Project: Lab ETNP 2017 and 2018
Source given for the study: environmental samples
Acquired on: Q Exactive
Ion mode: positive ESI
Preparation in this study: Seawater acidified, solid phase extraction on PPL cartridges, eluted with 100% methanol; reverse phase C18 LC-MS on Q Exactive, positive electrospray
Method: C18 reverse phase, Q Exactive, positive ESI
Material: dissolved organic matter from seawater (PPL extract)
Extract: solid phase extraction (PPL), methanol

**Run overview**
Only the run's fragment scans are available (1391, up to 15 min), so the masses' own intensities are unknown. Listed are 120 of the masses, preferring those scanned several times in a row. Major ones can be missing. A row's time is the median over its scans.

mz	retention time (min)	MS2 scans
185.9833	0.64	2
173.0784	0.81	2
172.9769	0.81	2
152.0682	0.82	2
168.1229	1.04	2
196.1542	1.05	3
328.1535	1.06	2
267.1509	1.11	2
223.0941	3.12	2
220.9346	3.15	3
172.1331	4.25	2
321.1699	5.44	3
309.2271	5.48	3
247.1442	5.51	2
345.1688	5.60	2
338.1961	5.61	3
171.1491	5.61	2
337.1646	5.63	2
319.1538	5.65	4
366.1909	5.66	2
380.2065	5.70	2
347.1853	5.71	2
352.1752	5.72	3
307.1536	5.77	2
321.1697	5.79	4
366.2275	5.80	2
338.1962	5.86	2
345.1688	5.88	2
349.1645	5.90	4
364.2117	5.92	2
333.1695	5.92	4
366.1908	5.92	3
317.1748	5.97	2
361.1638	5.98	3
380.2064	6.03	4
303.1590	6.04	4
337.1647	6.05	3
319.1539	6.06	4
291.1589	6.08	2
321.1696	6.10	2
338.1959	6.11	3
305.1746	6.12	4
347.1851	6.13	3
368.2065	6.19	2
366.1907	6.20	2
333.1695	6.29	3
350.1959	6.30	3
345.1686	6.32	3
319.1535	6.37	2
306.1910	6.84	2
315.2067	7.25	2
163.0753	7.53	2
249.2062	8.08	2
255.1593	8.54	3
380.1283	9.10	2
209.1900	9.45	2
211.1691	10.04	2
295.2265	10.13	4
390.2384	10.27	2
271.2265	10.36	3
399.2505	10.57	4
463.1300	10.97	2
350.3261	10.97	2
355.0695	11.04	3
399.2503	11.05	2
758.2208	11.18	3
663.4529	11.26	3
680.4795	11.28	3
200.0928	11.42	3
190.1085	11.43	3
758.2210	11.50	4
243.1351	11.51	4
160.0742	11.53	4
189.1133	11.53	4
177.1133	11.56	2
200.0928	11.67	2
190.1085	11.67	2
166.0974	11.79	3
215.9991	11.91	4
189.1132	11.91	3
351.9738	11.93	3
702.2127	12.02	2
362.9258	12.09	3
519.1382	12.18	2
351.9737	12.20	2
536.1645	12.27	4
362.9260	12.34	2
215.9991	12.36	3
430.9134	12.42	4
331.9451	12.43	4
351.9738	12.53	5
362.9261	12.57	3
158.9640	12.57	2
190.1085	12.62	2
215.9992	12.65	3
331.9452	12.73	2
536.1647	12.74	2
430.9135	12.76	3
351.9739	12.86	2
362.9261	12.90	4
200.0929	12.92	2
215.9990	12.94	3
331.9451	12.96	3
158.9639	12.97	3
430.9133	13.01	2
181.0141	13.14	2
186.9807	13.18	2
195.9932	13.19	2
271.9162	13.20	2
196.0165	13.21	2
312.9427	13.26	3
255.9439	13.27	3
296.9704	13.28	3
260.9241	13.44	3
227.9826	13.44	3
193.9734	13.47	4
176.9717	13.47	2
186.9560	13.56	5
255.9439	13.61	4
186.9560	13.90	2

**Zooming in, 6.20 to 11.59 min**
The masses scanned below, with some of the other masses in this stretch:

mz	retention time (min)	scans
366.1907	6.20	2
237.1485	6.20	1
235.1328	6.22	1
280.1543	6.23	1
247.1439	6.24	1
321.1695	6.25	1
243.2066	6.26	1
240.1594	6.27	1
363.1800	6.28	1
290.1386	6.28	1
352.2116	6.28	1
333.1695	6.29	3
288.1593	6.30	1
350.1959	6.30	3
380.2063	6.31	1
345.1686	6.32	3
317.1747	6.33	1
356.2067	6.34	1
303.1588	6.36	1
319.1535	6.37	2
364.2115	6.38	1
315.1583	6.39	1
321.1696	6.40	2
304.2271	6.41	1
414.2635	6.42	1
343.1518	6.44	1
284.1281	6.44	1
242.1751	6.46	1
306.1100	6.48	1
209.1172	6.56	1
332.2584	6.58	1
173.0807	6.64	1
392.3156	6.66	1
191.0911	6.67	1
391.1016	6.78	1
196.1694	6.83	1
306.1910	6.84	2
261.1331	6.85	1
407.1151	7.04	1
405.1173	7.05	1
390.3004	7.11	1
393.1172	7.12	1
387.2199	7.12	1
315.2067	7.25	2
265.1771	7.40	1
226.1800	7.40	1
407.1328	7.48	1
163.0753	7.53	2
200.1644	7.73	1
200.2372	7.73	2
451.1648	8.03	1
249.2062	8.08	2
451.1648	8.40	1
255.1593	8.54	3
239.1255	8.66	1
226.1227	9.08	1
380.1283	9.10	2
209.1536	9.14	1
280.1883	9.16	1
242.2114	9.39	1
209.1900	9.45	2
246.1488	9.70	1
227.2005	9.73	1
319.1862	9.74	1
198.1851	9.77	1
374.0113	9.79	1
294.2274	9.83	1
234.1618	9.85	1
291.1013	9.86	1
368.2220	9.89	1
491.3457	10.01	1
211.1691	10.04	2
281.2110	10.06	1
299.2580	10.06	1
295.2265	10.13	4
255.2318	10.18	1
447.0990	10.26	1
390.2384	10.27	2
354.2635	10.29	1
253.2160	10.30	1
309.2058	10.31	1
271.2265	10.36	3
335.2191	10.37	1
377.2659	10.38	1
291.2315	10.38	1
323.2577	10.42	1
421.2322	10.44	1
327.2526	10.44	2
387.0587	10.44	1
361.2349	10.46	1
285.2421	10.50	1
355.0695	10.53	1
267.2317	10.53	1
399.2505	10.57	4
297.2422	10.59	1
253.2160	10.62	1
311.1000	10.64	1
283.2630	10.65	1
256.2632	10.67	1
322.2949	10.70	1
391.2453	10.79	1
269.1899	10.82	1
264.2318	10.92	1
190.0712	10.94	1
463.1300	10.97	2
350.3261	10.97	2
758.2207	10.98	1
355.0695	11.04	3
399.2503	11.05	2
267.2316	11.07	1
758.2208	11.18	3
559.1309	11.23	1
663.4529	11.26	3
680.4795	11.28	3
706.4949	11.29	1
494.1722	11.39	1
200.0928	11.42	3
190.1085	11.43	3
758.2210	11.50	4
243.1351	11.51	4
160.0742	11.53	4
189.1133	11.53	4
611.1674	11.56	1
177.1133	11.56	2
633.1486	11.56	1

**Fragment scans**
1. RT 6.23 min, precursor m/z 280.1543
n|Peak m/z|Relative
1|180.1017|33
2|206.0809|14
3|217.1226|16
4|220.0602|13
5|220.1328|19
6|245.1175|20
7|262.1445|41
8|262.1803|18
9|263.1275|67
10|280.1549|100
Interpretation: The ion is C15H22NO4+. Estimated probability 1.00.
Annotated peaks: 280.1549 = C15H22NO4+ precursor | 263.1275 = C15H19O4+ (loss of NH3) | 262.1445 = C15H20NO3+ (loss of H2O) | 245.1175 = C15H17O3+ (loss of H2O + NH3) | 220.1328 = C13H18NO2+ (loss of C2H4O2) | 217.1226 = C14H17O2+ (loss of CH5NO2) | 206.0809 = C11H12NO3+ (loss of C4H10O) | 180.1017 = C10H14NO2+ (loss of C5H8O2)

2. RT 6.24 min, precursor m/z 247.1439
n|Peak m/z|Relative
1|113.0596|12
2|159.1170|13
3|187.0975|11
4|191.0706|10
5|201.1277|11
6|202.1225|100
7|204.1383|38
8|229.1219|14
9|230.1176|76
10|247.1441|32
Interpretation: The ion is C14H19N2O2+. Estimated probability 0.97.
Annotated peaks: 247.1441 = C14H19N2O2+ precursor | 230.1176 = C14H16NO2+ (loss of NH3) | 204.1383 = C13H18NO+ (loss of HNCO) | 202.1225 = C13H16NO+ (loss of CH3NO) | 159.1170 = C12H15+ (loss of C2H4N2O2) | 113.0596 = C6H9O2+ (loss of C8H10N2)

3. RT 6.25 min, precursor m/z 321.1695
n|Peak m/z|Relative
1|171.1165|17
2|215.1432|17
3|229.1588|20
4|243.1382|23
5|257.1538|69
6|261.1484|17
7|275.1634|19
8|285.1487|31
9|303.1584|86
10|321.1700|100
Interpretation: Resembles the [M+H]+ spectrum of 14-Hydroxy-Parthenolide (C=C1C(=O)OC2C1CCC(CO)=CCCC1(C)OC21, m/z 265.1434); the precursor differs by +C3H4O. Ion C18H25O5+, neutral C18H24O5. The scaffold is a hypothesis.
Annotated peaks: 321.1700 = C18H25O5+ precursor | 303.1584 = C18H23O4+ (loss of H2O) | 285.1487 = C18H21O3+ (loss of 2 H2O) | 275.1634 = C17H23O3+ (loss of CH2O2) | 261.1484 = C16H21O3+ (loss of C2H4O2) | 257.1538 = C17H21O2+ (loss of CH2O2 + H2O) | 243.1382 = C16H19O2+ (loss of C2H6O3) | 229.1588 = C16H21O+ (loss of C2H4O4) | 215.1432 = C15H19O+ (loss of C3H6O4) | 171.1165 = C13H15+ (loss of C5H10O5)

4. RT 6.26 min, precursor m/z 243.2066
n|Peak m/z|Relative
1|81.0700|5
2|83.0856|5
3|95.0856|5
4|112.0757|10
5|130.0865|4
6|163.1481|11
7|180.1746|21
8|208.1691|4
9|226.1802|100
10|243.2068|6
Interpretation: Ion C13H27N2O2+, likely [M+H]+ of C13H26N2O2; structure open. Estimated probability 0.89. Class: Fatty Acyls.
Structure candidates for C13H26N2O2 [M+H]+, most likely first: tridecanediamide, NC(=O)CCCCCCCCCCCC(N)=O, p=39% | something else, p=61%
Annotated peaks: 243.2068 = C13H27N2O2+ precursor | 226.1802 = C13H24NO2+ (loss of NH3) | 208.1691 = C13H22NO+ (loss of H2O + NH3) | 180.1746 = C12H22N+ (loss of CH5NO2) | 163.1481 = C12H19+ | 130.0865 = C6H12NO2+ (loss of C7H15N) | 112.0757 = C6H10NO+ (loss of C7H17NO) | 95.0856 = C7H11+ (loss of C6H16N2O2) | 83.0856 = C6H11+ (loss of C7H16N2O2) | 81.0700 = C6H9+ (loss of C7H18N2O2)

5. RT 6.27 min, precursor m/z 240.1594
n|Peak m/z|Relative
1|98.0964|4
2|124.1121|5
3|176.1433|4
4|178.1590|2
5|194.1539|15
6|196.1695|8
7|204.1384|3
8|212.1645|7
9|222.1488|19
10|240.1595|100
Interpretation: The ion is C13H22NO3+. Estimated probability 1.00.
Annotated peaks: 240.1595 = C13H22NO3+ precursor | 222.1488 = C13H20NO2+ (loss of H2O) | 212.1645 = C12H22NO2+ (loss of CO) | 204.1384 = C13H18NO+ (loss of 2 H2O) | 196.1695 = C12H22NO+ (loss of CO2) | 194.1539 = C12H20NO+ (loss of CH2O2) | 178.1590 = C12H20N+ (loss of CH2O3) | 176.1433 = C12H18N+ (loss of CH2O2 + H2O) | 124.1121 = C8H14N+ (loss of C5H8O3) | 98.0964 = C6H12N+ (loss of C7H10O3)

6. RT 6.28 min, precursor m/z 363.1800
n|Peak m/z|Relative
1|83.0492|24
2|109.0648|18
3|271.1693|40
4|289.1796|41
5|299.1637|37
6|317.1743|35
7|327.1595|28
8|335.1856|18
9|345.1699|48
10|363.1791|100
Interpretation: The ion is C20H27O6+. Estimated probability 1.00.
Annotated peaks: 363.1791 = C20H27O6+ precursor | 345.1699 = C20H25O5+ (loss of H2O) | 335.1856 = C19H27O5+ (loss of CO) | 327.1595 = C20H23O4+ (loss of 2 H2O) | 317.1743 = C19H25O4+ (loss of CH2O2) | 299.1637 = C19H23O3+ (loss of CH2O2 + H2O) | 289.1796 = C18H25O3+ (loss of C2H2O3) | 271.1693 = C18H23O2+ (loss of C2H4O4) | 109.0648 = C7H9O+ | 83.0492 = C5H7O+

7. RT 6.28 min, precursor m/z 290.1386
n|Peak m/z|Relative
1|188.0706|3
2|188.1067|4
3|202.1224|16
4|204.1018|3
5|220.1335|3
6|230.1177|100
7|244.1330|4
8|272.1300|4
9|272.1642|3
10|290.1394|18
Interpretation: The ion is C16H20NO4+. Estimated probability 1.00.
Annotated peaks: 290.1394 = C16H20NO4+ precursor | 230.1177 = C14H16NO2+ (loss of C2H4O2) | 202.1224 = C13H16NO+ (loss of C3H4O3) | 188.1067 = C12H14NO+ (loss of C4H6O3)

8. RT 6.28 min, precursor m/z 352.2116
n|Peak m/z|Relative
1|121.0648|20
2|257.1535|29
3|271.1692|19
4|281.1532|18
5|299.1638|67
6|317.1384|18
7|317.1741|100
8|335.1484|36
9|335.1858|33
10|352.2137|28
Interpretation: Ion C19H30NO5+, likely [M+NH4]+ of C19H26O5; structure open. Estimated probability 0.94.
Annotated peaks: 352.2137 = C19H30NO5+ precursor | 335.1858 = C19H27O5+ (loss of NH3) | 317.1741 = C19H25O4+ (loss of H2O + NH3) | 299.1638 = C19H23O3+ (loss of 2 H2O + NH3) | 281.1532 = C19H21O2+ | 271.1692 = C18H23O2+ | 257.1535 = C17H21O2+ | 121.0648 = C8H9O+

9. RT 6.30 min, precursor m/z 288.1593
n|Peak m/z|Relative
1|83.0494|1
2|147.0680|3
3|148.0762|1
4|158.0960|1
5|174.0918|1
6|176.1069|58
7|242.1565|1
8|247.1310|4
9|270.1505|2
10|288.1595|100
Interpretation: The ion is C17H22NO3+. Estimated probability 1.00.
Annotated peaks: 288.1595 = C17H22NO3+ precursor | 176.1069 = C11H14NO+ (loss of C6H8O2)

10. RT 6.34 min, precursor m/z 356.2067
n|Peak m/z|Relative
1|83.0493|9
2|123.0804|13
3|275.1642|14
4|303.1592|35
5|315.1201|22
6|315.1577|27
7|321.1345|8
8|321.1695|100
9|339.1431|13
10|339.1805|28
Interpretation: Ion C18H30NO6+, likely [M+NH4]+ of C18H26O6; structure open. Estimated probability 0.99.
Annotated peaks: 339.1805 = C18H27O6+ (loss of NH3) | 321.1695 = C18H25O5+ (loss of H2O + NH3) | 303.1592 = C18H23O4+ (loss of 2 H2O + NH3) | 275.1642 = C17H23O3+ | 123.0804 = C8H11O+ | 83.0493 = C5H7O+

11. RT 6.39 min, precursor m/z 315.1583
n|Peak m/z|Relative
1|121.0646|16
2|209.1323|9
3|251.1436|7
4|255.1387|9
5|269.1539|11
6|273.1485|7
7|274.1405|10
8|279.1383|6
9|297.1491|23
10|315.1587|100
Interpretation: The ion is C19H23O4+. Estimated probability 1.00.
Annotated peaks: 315.1587 = C19H23O4+ precursor | 297.1491 = C19H21O3+ (loss of H2O) | 279.1383 = C19H19O2+ (loss of 2 H2O) | 273.1485 = C17H21O3+ (loss of C2H2O) | 269.1539 = C18H21O2+ (loss of CH2O2) | 255.1387 = C17H19O2+ (loss of C2H4O2) | 251.1436 = C18H19O+ (loss of CH2O2 + H2O) | 209.1323 = C16H17+ (loss of C3H6O4) | 121.0646 = C8H9O+ (loss of C11H14O3)

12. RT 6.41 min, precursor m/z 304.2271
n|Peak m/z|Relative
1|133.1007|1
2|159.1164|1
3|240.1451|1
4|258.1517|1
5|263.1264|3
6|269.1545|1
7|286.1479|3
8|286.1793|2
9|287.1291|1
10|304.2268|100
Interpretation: Tentative composition C19H30NO2+.

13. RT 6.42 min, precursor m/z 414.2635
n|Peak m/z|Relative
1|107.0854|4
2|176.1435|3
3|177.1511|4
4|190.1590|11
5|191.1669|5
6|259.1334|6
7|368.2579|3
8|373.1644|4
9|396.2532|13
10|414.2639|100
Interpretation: The ion is C25H36NO4+. Estimated probability 0.96.
Annotated peaks: 414.2639 = C25H36NO4+ precursor | 396.2532 = C25H34NO3+ (loss of H2O) | 368.2579 = C24H34NO2+ (loss of CH2O2) | 259.1334 = C16H19O3+ (loss of C9H17NO) | 191.1669 = C13H21N+• | 190.1590 = C13H20N+ | 177.1511 = C12H19N+• | 176.1435 = C12H18N+ | 107.0854 = C8H11+

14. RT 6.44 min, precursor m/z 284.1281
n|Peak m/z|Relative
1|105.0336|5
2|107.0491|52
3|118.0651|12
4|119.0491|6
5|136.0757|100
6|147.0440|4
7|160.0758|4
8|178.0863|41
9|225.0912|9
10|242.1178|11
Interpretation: Ion C17H18NO3+, likely [M+H]+ of C17H17NO3; structure open. Estimated probability 0.86.
Annotated peaks: 242.1178 = C15H16NO2+ (loss of C2H2O) | 225.0912 = C15H13O2+ (loss of C2H5NO) | 178.0863 = C10H12NO2+ (loss of C7H6O) | 160.0758 = C10H10NO+ (loss of C7H8O2) | 147.0440 = C9H7O2+ (loss of C8H11NO) | 136.0757 = C8H10NO+ (loss of C9H8O2) | 119.0491 = C8H7O+ (loss of C9H11NO2) | 118.0651 = C8H8N+ (loss of C9H10O3) | 107.0491 = C7H7O+ (loss of C10H11NO2) | 105.0336 = C7H5O+ (loss of C10H13NO2)

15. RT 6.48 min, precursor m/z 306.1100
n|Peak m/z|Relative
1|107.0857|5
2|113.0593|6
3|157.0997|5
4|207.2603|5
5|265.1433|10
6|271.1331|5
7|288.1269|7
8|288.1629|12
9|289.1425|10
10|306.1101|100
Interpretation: Appears at about the same time as scan 14, and together they fit one molecule, C17H17NO3, as [M+H]+ there and [M+Na]+ here. That would make the ion C17H17NNaO3+.

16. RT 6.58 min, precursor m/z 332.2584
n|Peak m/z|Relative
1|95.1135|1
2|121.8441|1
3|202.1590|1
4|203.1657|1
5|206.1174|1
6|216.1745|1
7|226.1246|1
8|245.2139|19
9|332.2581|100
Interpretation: Tentative composition C21H34NO2+. Estimated probability 0.83.
Annotated peaks: 332.2581 = C21H34NO2+ precursor | 245.2139 = C17H27N+• | 216.1745 = C15H22N+ (loss of C6H12O2) | 206.1174 = C12H16NO2+ (loss of C9H18) | 202.1590 = C14H20N+ (loss of C7H14O2)

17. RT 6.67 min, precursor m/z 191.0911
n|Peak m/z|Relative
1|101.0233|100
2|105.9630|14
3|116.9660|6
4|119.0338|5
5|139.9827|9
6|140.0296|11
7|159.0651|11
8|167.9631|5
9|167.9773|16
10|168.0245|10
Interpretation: Ion C8H15O5+, likely [M+H]+ of C8H14O5; structure open. Estimated probability 0.92.
Structure candidates for C8H14O5 [M+H]+, most likely first: 4-(3-methoxypropoxy)-4-oxobutanoic acid, COCCCOC(=O)CCC(=O)O, p=49% | 4-(2-methoxypropoxy)-4-oxobutanoic acid, COC(C)COC(=O)CCC(=O)O, p=7% | 4-(4-hydroxybutoxy)-4-oxobutanoic acid, O=C(O)CCC(=O)OCCCCO, p=6% | something else, p=38%
Annotated peaks: 159.0651 = C7H11O4+ (loss of CH4O) | 119.0338 = C4H7O4+ (loss of C4H8O) | 101.0233 = C4H5O3+ (loss of C4H10O2)

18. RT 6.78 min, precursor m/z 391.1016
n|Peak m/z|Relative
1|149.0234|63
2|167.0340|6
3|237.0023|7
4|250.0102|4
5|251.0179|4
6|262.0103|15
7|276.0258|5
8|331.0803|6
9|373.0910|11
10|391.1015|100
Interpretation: Formula only (level 4): ion C19H19O9+; adduct uncertain.
Annotated peaks: 391.1015 = C19H19O9+ precursor | 373.0910 = C19H17O8+ (loss of H2O) | 331.0803 = C17H15O7+ (loss of C2H4O2) | 251.0179 = C11H7O7+ (loss of C8H12O2) | 167.0340 = C8H7O4+ | 149.0234 = C8H5O3+

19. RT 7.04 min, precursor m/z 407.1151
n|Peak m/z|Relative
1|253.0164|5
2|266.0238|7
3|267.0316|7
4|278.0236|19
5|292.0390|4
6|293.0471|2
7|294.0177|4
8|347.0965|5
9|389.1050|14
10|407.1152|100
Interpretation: Neutral losses: H2O to 389.1050. Formula candidates: C24H15N4O3+, score 0.10. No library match.

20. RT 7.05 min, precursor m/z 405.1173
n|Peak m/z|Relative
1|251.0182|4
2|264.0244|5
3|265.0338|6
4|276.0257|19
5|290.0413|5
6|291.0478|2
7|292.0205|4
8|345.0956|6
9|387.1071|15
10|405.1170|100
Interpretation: Neutral losses: H2O to 387.1071, C2H4O2 to 345.0956. Formula candidates: C19H16F3N4O3+, score 0.50. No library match.

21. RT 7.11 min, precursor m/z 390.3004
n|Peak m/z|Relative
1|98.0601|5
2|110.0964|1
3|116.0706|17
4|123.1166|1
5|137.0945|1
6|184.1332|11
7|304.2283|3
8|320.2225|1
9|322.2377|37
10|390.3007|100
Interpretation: Tentative composition C24H40NO3+. Estimated probability 0.84.
Annotated peaks: 390.3007 = C24H40NO3+ precursor | 322.2377 = C19H32NO3+ (loss of C5H8) | 304.2283 = C19H30NO2+ (loss of C5H10O) | 184.1332 = C10H18NO2+ | 116.0706 = C5H10NO2+ | 98.0601 = C5H8NO+

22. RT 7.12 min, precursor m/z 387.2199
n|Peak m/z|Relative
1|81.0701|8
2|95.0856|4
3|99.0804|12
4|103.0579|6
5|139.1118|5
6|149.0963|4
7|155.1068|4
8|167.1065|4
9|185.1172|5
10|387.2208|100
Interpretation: Precursor ion composition C20H35O5S+; no structure assigned.
Annotated peaks: 387.2208 = C20H35O5S+ precursor | 185.1172 = C10H17O3+ | 167.1065 = C10H15O2+ | 155.1068 = C9H15O2+ | 149.0963 = C10H13O+ | 139.1118 = C9H15O+ | 103.0579 = C5H11S+ | 99.0804 = C6H11O+ | 95.0856 = C7H11+ | 81.0701 = C6H9+

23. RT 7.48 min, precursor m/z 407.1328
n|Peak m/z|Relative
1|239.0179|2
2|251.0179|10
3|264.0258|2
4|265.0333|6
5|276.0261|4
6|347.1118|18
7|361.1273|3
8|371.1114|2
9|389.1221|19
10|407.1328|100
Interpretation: Neutral losses: H2O to 389.1221, 2 H2O to 371.1114, CH2O2 to 361.1273, C2H4O2 to 347.1118. Formula candidates: C20H28BrN2O2+, score 0.82. If right, neutral C20H27BrN2O2, [M+H]+. Assuming C20H28BrN2O2+: peaks explained: 389.1221 C20H26BrN2O+, 371.1114 C20H24BrN2+, 361.1273 C19H26BrN2+, 347.1118 C18H24BrN2+, 265.0333 C12H14BrN2+, 251.0179 C11H12BrN2+, 239.0179 C10H12BrN2+. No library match.

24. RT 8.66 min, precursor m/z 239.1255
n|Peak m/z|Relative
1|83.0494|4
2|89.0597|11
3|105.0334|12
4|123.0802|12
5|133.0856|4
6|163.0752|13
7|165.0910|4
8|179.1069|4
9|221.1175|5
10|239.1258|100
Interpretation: Tentative composition C11H20NaO4+. Another ion of the same compound would help confirm this. Estimated probability 0.85.
Annotated peaks: 239.1258 = C11H20NaO4+ precursor | 179.1069 = C11H15O2+ | 165.0910 = C10H13O2+ | 133.0856 = C6H13O3+ (loss of C5H7NaO) | 123.0802 = C8H11O+ | 105.0334 = C7H5O+ | 89.0597 = C4H9O2+ (loss of C7H11NaO2) | 83.0494 = C5H7O+ (loss of C6H13NaO3)

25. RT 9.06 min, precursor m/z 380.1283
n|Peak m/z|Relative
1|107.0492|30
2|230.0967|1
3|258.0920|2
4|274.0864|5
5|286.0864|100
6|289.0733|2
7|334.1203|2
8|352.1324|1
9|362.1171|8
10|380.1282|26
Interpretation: Ion C25H18NO3+, likely [M+H]+ of C25H17NO3; structure open. Estimated probability 0.88.
Annotated peaks: 380.1282 = C25H18NO3+ precursor | 362.1171 = C25H16NO2+ (loss of H2O) | 286.0864 = C19H12NO2+ (loss of C6H6O) | 274.0864 = C18H12NO2+ (loss of C7H6O) | 107.0492 = C7H7O+

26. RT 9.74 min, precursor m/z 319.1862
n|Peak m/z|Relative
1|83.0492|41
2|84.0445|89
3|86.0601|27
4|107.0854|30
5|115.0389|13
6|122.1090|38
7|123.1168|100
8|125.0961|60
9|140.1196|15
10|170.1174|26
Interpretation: Formula C14H26N2O6 ([M+H]+), rings plus double bonds: 3. No structure assigned.
Annotated peaks: 170.1174 = C9H16NO2+ (loss of C5H11NO4) | 125.0961 = C8H13O+ (loss of C6H14N2O5) | 123.1168 = C9H15+ (loss of C5H12N2O6) | 115.0389 = C5H7O3+ | 107.0854 = C8H11+ | 86.0601 = C4H8NO+ | 84.0445 = C4H6NO+ | 83.0492 = C5H7O+

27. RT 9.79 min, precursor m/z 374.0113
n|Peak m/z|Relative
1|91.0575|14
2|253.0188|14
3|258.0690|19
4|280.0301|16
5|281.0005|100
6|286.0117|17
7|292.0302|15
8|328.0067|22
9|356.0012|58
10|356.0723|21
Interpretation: Neutral losses: H2O to 356.0012, CH2O2 to 328.0067. No confident formula. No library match.

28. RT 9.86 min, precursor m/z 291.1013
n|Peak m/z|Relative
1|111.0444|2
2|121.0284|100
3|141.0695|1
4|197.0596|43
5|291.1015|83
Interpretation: Ion C19H15O3+, likely [M+H]+ of C19H14O3; structure open. Estimated probability 0.99. Class: Benzene and substituted derivatives.
Structure candidates for C19H14O3 [M+H]+, most likely first: (4-hydroxyphenyl)-(4-phenoxyphenyl)methanone, O=C(c1ccc(O)cc1)c1ccc(Oc2ccccc2)cc1, p=13% | (2-hydroxyphenyl)-(4-phenoxyphenyl)methanone, O=C(c1ccc(Oc2ccccc2)cc1)c1ccccc1O, p=3% | (4-hydroxyphenyl)-[4-(4-hydroxyphenyl)phenyl]methanone, O=C(c1ccc(O)cc1)c1ccc(-c2ccc(O)cc2)cc1, p=3% | something else, p=81%
Annotated peaks: 291.1015 = C19H15O3+ precursor | 197.0596 = C13H9O2+ (loss of C6H6O) | 121.0284 = C7H5O2+ (loss of C12H10O)

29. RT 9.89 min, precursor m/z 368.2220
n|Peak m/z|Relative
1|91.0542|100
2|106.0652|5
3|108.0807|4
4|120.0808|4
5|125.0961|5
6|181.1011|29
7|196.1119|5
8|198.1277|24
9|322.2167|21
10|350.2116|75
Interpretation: The ion is C23H30NO3+. Estimated probability 1.00.
Annotated peaks: 350.2116 = C23H28NO2+ (loss of H2O) | 322.2167 = C22H28NO+ (loss of CH2O2) | 198.1277 = C14H16N+ (loss of C9H14O3) | 196.1119 = C14H14N+ (loss of C9H16O3) | 181.1011 = C14H13+ (loss of C9H17NO3) | 125.0961 = C8H13O+ | 120.0808 = C8H10N+ | 108.0807 = C7H10N+ | 106.0652 = C7H8N+ | 91.0542 = C7H7+

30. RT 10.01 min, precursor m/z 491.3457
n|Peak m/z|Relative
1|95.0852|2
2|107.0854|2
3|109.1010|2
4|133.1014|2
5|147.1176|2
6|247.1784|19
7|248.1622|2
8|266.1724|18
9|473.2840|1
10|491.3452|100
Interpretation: Ion C26H48N2NaO5+, likely [M+Na]+ of C26H48N2O5; structure open. Estimated probability 0.92.
Annotated peaks: 491.3452 = C26H48N2NaO5+ precursor | 266.1724 = C13H25NNaO3+ | 248.1622 = C13H23NNaO2+ | 247.1784 = C13H24N2NaO+ | 147.1176 = C11H15+ | 133.1014 = C10H13+ | 109.1010 = C8H13+ | 107.0854 = C8H11+ | 95.0852 = C7H11+

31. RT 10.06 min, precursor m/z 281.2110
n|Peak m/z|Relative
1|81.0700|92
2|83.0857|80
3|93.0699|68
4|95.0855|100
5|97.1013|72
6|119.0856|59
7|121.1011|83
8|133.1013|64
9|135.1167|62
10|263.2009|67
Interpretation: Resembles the [M+H-H2O]+ spectrum of Brassylic acid (O=C(O)CCCCCCCCCCCC(=O)O, m/z 227.1642); the precursor differs by +C4H6. Ion formula C17H29O3+. The link is tentative.
Annotated peaks: 263.2009 = C17H27O2+ (loss of H2O) | 135.1167 = C10H15+ (loss of C7H14O3) | 133.1013 = C10H13+ (loss of C7H16O3) | 121.1011 = C9H13+ (loss of C8H16O3) | 119.0856 = C9H11+ (loss of C8H18O3) | 97.1013 = C7H13+ (loss of C10H16O3) | 95.0855 = C7H11+ (loss of C10H18O3) | 93.0699 = C7H9+ (loss of C10H20O3) | 83.0857 = C6H11+ (loss of C11H18O3) | 81.0700 = C6H9+

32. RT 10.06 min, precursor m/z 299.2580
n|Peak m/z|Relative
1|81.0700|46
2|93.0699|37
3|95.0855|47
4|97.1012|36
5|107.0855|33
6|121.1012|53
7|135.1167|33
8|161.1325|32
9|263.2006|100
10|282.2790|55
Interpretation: The ion is C18H35O3+. Estimated probability 0.99.
Annotated peaks: 161.1325 = C12H17+ | 135.1167 = C10H15+ | 121.1012 = C9H13+ | 107.0855 = C8H11+ | 97.1012 = C7H13+ | 95.0855 = C7H11+ | 93.0699 = C7H9+ | 81.0700 = C6H9+

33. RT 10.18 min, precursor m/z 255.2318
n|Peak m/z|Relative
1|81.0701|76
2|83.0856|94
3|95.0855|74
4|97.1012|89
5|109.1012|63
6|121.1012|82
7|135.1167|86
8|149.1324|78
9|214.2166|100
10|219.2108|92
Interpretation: The ion is C16H31O2+. Estimated probability 1.00. Class: Fatty Acyls.
Annotated peaks: 219.2108 = C16H27+ (loss of 2 H2O) | 135.1167 = C10H15+ | 121.1012 = C9H13+ | 109.1012 = C8H13+ (loss of C8H18O2) | 97.1012 = C7H13+ (loss of C9H18O2) | 95.0855 = C7H11+ (loss of C9H20O2) | 83.0856 = C6H11+ (loss of C10H20O2) | 81.0701 = C6H9+ (loss of C10H22O2)

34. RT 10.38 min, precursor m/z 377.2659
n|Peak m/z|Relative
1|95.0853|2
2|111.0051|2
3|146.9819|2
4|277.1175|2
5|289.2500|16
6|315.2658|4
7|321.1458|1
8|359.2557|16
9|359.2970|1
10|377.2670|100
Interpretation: Ion C21H38NaO4+, likely [M+Na]+ of C21H38O4; structure open. Estimated probability 0.96.
Structure candidates for C21H38O4 [M+Na]+, most likely first: Rioprostil, CCCCC(C)(O)CC=CC1C(O)CC(=O)C1CCCCCCCO, p=12% | CCCCC(CC)CC(C)=CC1(CC)CC(CC)C(CC(=O)O)OO1, p=6% | something else, p=82%
Annotated peaks: 377.2670 = C21H38NaO4+ precursor | 359.2557 = C21H36NaO3+ (loss of H2O) | 315.2658 = C20H36NaO+ (loss of CH2O3) | 289.2500 = C18H34NaO+ (loss of C3H4O3) | 111.0051 = C3H4NaO3+ | 95.0853 = C7H11+

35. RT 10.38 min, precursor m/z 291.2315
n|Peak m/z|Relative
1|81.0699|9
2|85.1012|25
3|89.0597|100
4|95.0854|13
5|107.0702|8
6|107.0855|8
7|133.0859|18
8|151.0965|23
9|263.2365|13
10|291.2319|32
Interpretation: The ion is C19H31O2+. Estimated probability 0.99.
Annotated peaks: 291.2319 = C19H31O2+ precursor | 263.2365 = C18H31O+ (loss of CO) | 107.0855 = C8H11+ (loss of C11H20O2) | 95.0854 = C7H11+ (loss of C12H20O2) | 85.1012 = C6H13+ | 81.0699 = C6H9+

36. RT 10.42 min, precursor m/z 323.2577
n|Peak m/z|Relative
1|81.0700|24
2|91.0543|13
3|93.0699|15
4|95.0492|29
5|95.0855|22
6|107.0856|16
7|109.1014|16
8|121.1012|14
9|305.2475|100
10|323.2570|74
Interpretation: The ion is C20H35O3+. Estimated probability 1.00.
Annotated peaks: 323.2570 = C20H35O3+ precursor | 305.2475 = C20H33O2+ (loss of H2O) | 121.1012 = C9H13+ | 109.1014 = C8H13+ | 107.0856 = C8H11+ | 95.0855 = C7H11+ | 95.0492 = C6H7O+ | 93.0699 = C7H9+ | 91.0543 = C7H7+ | 81.0700 = C6H9+

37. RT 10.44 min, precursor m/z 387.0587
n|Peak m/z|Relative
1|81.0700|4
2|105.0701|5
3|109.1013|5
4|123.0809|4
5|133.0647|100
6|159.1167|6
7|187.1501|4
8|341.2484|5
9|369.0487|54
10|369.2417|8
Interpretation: Tentative composition C20H20BrO3+. Estimated probability 0.51.
Annotated peaks: 369.0487 = C20H18BrO2+ (loss of H2O) | 159.1167 = C12H15+ | 133.0647 = C9H9O+ | 123.0809 = C8H11O+ | 109.1013 = C8H13+ | 105.0701 = C8H9+ | 81.0700 = C6H9+

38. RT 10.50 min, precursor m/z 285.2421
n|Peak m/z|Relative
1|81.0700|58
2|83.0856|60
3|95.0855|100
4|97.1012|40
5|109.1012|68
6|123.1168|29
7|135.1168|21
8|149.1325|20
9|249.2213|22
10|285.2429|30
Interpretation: Level 3: related to the [M+H]+ ion of 8-hydroxy-8-(3-octyloxiran-2-yl)octanoic acid, CCCCCCCCC1OC1C(O)CCCCCCC(=O)O, with -CH2O (-30.0106 Da). That gives C17H32O3 ([M+H]+). The formula is firmer than the structure.
Annotated peaks: 285.2429 = C17H33O3+ precursor | 249.2213 = C17H29O+ (loss of 2 H2O) | 149.1325 = C11H17+ | 135.1168 = C10H15+ | 123.1168 = C9H15+ (loss of C8H18O3) | 109.1012 = C8H13+ (loss of C9H20O3) | 97.1012 = C7H13+ (loss of C10H20O3) | 95.0855 = C7H11+ (loss of C10H22O3) | 83.0856 = C6H11+ | 81.0700 = C6H9+

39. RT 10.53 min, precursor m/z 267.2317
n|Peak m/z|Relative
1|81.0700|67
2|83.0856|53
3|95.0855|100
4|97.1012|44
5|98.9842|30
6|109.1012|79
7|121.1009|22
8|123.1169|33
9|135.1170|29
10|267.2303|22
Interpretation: Comes out with scan 38, and the two masses fit one molecule, C17H32O3, as [M+H]+ there and [M+H-H2O]+ here. So this ion is probably C17H31O2+.
Annotated peaks: 267.2303 = C17H31O2+ precursor | 135.1170 = C10H15+ (loss of C7H16O2) | 123.1169 = C9H15+ (loss of C8H16O2) | 121.1009 = C9H13+ (loss of C8H18O2) | 109.1012 = C8H13+ (loss of C9H18O2) | 97.1012 = C7H13+ (loss of C10H18O2) | 95.0855 = C7H11+ (loss of C10H20O2) | 83.0856 = C6H11+ (loss of C11H20O2) | 81.0700 = C6H9+ (loss of C11H22O2)

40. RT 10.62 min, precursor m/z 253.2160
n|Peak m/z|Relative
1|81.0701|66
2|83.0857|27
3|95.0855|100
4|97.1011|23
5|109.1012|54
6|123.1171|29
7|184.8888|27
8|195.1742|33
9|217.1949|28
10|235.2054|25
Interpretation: The ion is C16H29O2+. Estimated probability 1.00. Class: Fatty Acyls.
Annotated peaks: 235.2054 = C16H27O+ (loss of H2O) | 217.1949 = C16H25+ (loss of 2 H2O) | 195.1742 = C13H23O+ (loss of C3H6O) | 123.1171 = C9H15+ (loss of C7H14O2) | 109.1012 = C8H13+ (loss of C8H16O2) | 97.1011 = C7H13+ (loss of C9H16O2) | 95.0855 = C7H11+ (loss of C9H18O2) | 83.0857 = C6H11+ (loss of C10H18O2) | 81.0701 = C6H9+ (loss of C10H20O2)

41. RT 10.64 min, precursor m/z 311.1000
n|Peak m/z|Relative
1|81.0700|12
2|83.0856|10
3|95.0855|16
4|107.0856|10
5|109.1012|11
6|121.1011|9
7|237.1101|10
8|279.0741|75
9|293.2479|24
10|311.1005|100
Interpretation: Ion C15H14F3N2O2+, likely [M+H]+ of C15H13F3N2O2; structure open. This scan alone may not settle the call. Estimated probability 0.90.
Structure candidates for C15H13F3N2O2 [M+H]+, most likely first: COC(=O)c1cccnc1Nc1cccc(C(F)(F)F)c1C, p=27% | something else, p=73%
Annotated peaks: 311.1005 = C15H14F3N2O2+ precursor | 279.0741 = C14H10F3N2O+ (loss of CH4O) | 121.1011 = C9H13+ (loss of C6HF3N2O2) | 109.1012 = C8H13+ | 107.0856 = C8H11+ | 95.0855 = C7H11+ | 83.0856 = C6H11+ | 81.0700 = C6H9+

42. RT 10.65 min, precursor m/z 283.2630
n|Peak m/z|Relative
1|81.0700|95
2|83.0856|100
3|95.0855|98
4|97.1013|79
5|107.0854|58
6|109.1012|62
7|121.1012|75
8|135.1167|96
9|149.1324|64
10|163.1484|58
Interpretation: The ion is C18H35O2+. Estimated probability 1.00.
Annotated peaks: 149.1324 = C11H17+ | 135.1167 = C10H15+ | 121.1012 = C9H13+ | 109.1012 = C8H13+ (loss of C10H22O2) | 107.0854 = C8H11+ | 97.1013 = C7H13+ (loss of C11H22O2) | 95.0855 = C7H11+ (loss of C11H24O2) | 83.0856 = C6H11+ | 81.0700 = C6H9+

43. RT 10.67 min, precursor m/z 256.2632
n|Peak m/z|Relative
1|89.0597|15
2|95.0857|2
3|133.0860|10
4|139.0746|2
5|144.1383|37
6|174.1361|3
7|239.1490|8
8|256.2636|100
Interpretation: Ion C16H34NO+, likely [M+H]+ of C16H33NO; structure open. Estimated probability 0.91. Class: Fatty Acyls.
Structure candidates for C16H33NO [M+H]+, most likely first: N-octyloctanamide, CCCCCCCCNC(=O)CCCCCCC, p=17% | N-(6-methylheptyl)octanamide, CCCCCCCC(=O)NCCCCCC(C)C, p=3% | something else, p=80%
Annotated peaks: 256.2636 = C16H34NO+ precursor | 144.1383 = C8H18NO+ (loss of C8H16) | 95.0857 = C7H11+

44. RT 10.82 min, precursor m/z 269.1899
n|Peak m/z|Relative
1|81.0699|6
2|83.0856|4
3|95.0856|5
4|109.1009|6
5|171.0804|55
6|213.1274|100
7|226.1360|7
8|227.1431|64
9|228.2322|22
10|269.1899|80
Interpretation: The ion is C19H25O+. Estimated probability 0.99.
Structure candidates for C19H24O [M+H]+, most likely first: CC1CCCC2(C)C1=CC(=O)c1cc(C(C)C)ccc12, p=10% | something else, p=90%
Annotated peaks: 269.1899 = C19H25O+ precursor | 227.1431 = C16H19O+ (loss of C3H6) | 213.1274 = C15H17O+ (loss of C4H8) | 171.0804 = C12H11O+ (loss of C7H14) | 109.1009 = C8H13+ (loss of C11H12O) | 95.0856 = C7H11+ (loss of C12H14O) | 81.0699 = C6H9+ (loss of C13H16O)

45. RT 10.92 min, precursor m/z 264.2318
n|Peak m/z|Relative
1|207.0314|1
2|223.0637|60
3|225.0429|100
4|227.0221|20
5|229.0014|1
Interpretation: Reads as siloxane background ion. Estimated probability 0.95.

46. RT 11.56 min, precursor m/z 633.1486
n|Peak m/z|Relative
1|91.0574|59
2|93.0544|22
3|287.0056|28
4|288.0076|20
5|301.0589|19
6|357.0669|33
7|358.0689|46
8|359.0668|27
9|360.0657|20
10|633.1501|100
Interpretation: Low-mass fragments fit 93.0544 C3H9O3+. No confident formula. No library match.

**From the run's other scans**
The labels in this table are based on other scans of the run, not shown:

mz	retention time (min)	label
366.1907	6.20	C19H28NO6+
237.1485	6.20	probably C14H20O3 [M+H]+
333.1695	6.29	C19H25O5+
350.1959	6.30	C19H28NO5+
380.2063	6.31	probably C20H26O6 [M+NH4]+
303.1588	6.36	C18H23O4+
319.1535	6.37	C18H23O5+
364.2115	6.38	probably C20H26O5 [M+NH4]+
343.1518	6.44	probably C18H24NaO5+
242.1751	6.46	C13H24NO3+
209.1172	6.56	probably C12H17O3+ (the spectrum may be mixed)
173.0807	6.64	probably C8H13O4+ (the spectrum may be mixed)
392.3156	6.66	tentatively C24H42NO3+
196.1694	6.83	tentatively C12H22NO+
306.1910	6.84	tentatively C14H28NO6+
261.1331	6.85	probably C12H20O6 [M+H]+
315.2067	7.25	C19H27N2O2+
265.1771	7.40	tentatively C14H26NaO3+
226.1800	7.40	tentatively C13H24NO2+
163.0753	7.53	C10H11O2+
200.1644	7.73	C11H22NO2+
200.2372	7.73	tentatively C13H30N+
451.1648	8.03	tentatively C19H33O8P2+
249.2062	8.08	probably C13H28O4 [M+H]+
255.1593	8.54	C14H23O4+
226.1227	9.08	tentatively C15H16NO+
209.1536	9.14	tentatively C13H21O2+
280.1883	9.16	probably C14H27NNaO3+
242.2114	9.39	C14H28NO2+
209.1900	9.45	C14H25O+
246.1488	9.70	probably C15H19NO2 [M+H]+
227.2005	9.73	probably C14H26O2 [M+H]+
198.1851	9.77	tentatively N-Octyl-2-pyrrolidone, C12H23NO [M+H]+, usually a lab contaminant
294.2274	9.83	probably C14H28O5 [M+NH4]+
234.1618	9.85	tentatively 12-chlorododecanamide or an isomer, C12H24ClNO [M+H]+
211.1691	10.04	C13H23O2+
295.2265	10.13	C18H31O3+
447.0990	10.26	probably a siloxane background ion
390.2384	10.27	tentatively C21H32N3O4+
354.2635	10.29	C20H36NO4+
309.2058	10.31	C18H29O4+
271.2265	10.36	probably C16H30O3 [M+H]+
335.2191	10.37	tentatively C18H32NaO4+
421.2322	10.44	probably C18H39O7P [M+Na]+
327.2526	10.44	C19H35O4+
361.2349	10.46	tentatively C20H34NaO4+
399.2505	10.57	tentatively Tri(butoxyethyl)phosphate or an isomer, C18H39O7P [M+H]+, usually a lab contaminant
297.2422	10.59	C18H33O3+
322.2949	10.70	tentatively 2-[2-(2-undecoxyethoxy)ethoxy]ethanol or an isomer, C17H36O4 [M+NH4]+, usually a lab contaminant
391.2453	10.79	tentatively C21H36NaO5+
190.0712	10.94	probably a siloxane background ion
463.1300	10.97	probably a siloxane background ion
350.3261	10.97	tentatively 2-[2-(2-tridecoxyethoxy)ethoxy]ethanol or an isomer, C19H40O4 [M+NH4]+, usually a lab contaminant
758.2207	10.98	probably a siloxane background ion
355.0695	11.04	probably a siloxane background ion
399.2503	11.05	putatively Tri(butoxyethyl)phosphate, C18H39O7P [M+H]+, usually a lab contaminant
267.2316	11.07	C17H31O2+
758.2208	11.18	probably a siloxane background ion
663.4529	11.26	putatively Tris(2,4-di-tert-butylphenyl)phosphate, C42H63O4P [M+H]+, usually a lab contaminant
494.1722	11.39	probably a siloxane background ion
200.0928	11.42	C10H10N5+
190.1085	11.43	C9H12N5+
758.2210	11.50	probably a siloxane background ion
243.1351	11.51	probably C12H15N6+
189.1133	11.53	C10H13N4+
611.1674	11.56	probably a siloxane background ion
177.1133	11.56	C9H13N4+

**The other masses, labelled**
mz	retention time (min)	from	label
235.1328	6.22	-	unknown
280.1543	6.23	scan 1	C15H22NO4+
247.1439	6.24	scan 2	C14H19N2O2+
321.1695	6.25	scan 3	probably C18H24O5 [M+H]+
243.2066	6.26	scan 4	probably C13H26N2O2 [M+H]+
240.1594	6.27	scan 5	C13H22NO3+
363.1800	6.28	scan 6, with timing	probably [M+H]+ of the molecule that gives 380.2063 (C20H26O6)
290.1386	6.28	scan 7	C16H20NO4+
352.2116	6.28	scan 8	probably C19H26O5 [M+NH4]+
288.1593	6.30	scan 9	C17H22NO3+
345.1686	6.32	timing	probably [M+H-H2O]+ of the molecule that gives 380.2063 (C20H26O6)
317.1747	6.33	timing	probably [M+H-H2O]+ of the molecule that gives 352.2116 (C19H26O5)
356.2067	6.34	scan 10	probably C18H26O6 [M+NH4]+
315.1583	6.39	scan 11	C19H23O4+
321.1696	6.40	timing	probably [M+H-H2O]+ of the molecule that gives 356.2067 (C18H26O6)
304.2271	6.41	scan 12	tentatively C19H30NO2+
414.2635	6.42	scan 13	C25H36NO4+
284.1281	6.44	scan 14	probably C17H17NO3 [M+H]+
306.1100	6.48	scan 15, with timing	probably [M+Na]+ of the molecule that gives 284.1281 (C17H17NO3)
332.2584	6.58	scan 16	tentatively C21H34NO2+
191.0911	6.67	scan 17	probably C8H14O5 [M+H]+
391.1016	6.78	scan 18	C19H19O9+
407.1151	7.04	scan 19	unknown
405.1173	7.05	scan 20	unknown
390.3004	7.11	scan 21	tentatively C24H40NO3+
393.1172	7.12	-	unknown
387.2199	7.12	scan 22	C20H35O5S+
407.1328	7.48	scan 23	unknown
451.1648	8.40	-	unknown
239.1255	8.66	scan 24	tentatively C11H20NaO4+
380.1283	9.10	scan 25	probably C25H17NO3 [M+H]+
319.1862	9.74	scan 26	probably C14H26N2O6 [M+H]+
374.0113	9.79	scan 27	unknown
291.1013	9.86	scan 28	probably C19H14O3 [M+H]+
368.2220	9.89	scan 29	C23H30NO3+
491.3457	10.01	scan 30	probably C26H48N2O5 [M+Na]+
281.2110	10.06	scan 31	C17H29O3+
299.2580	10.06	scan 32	C18H35O3+
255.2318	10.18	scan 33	C16H31O2+
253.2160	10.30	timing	probably [M+H-H2O]+ of the molecule that gives 271.2265 (C16H30O3)
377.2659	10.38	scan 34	probably C21H38O4 [M+Na]+
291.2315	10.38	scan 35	C19H31O2+
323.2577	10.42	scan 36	C20H35O3+
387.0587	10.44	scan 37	tentatively C20H20BrO3+
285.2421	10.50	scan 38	probably C17H32O3 [M+H]+
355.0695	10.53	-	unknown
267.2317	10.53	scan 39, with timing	probably [M+H-H2O]+ of the molecule that gives 285.2421 (C17H32O3)
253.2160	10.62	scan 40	C16H29O2+
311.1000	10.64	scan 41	probably C15H13F3N2O2 [M+H]+
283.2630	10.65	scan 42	C18H35O2+
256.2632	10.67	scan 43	probably C16H33NO [M+H]+
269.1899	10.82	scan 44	C19H25O+
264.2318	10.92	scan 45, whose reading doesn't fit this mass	unknown
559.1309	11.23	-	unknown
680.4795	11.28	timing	probably [M+NH4]+ of the molecule that gives 663.4529 (putatively Tris(2,4-di-tert-butylphenyl)phosphate), usually a lab contaminant
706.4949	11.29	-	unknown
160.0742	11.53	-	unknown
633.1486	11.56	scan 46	unknown

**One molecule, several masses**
- At 6.28 min, 2 masses probably come from one molecule, C19H26O5: 352.2116 [M+NH4]+ and 317.1747 [M+H-H2O]+.
- At 6.31 min, 3 masses probably come from one molecule, C20H26O6: 380.2063 [M+NH4]+, 363.1800 [M+H]+ and 345.1686 [M+H-H2O]+.
- At 6.34 min, 2 masses probably come from one molecule, C18H26O6: 356.2067 [M+NH4]+ and 321.1696 [M+H-H2O]+.
- At 6.44 min, 2 masses probably come from one molecule, C17H17NO3: 284.1281 [M+H]+ and 306.1100 [M+Na]+.
- At 10.36 min, 2 masses probably come from one molecule, C16H30O3: 271.2265 [M+H]+ and 253.2160 [M+H-H2O]+.
- At 10.50 min, 2 masses probably come from one molecule, C17H32O3: 285.2421 [M+H]+ and 267.2317 [M+H-H2O]+.
- At 11.26 min, 2 masses probably come from one molecule, putatively Tris(2,4-di-tert-butylphenyl)phosphate (C42H63O4P), usually a lab contaminant: 663.4529 [M+H]+ and 680.4795 [M+NH4]+.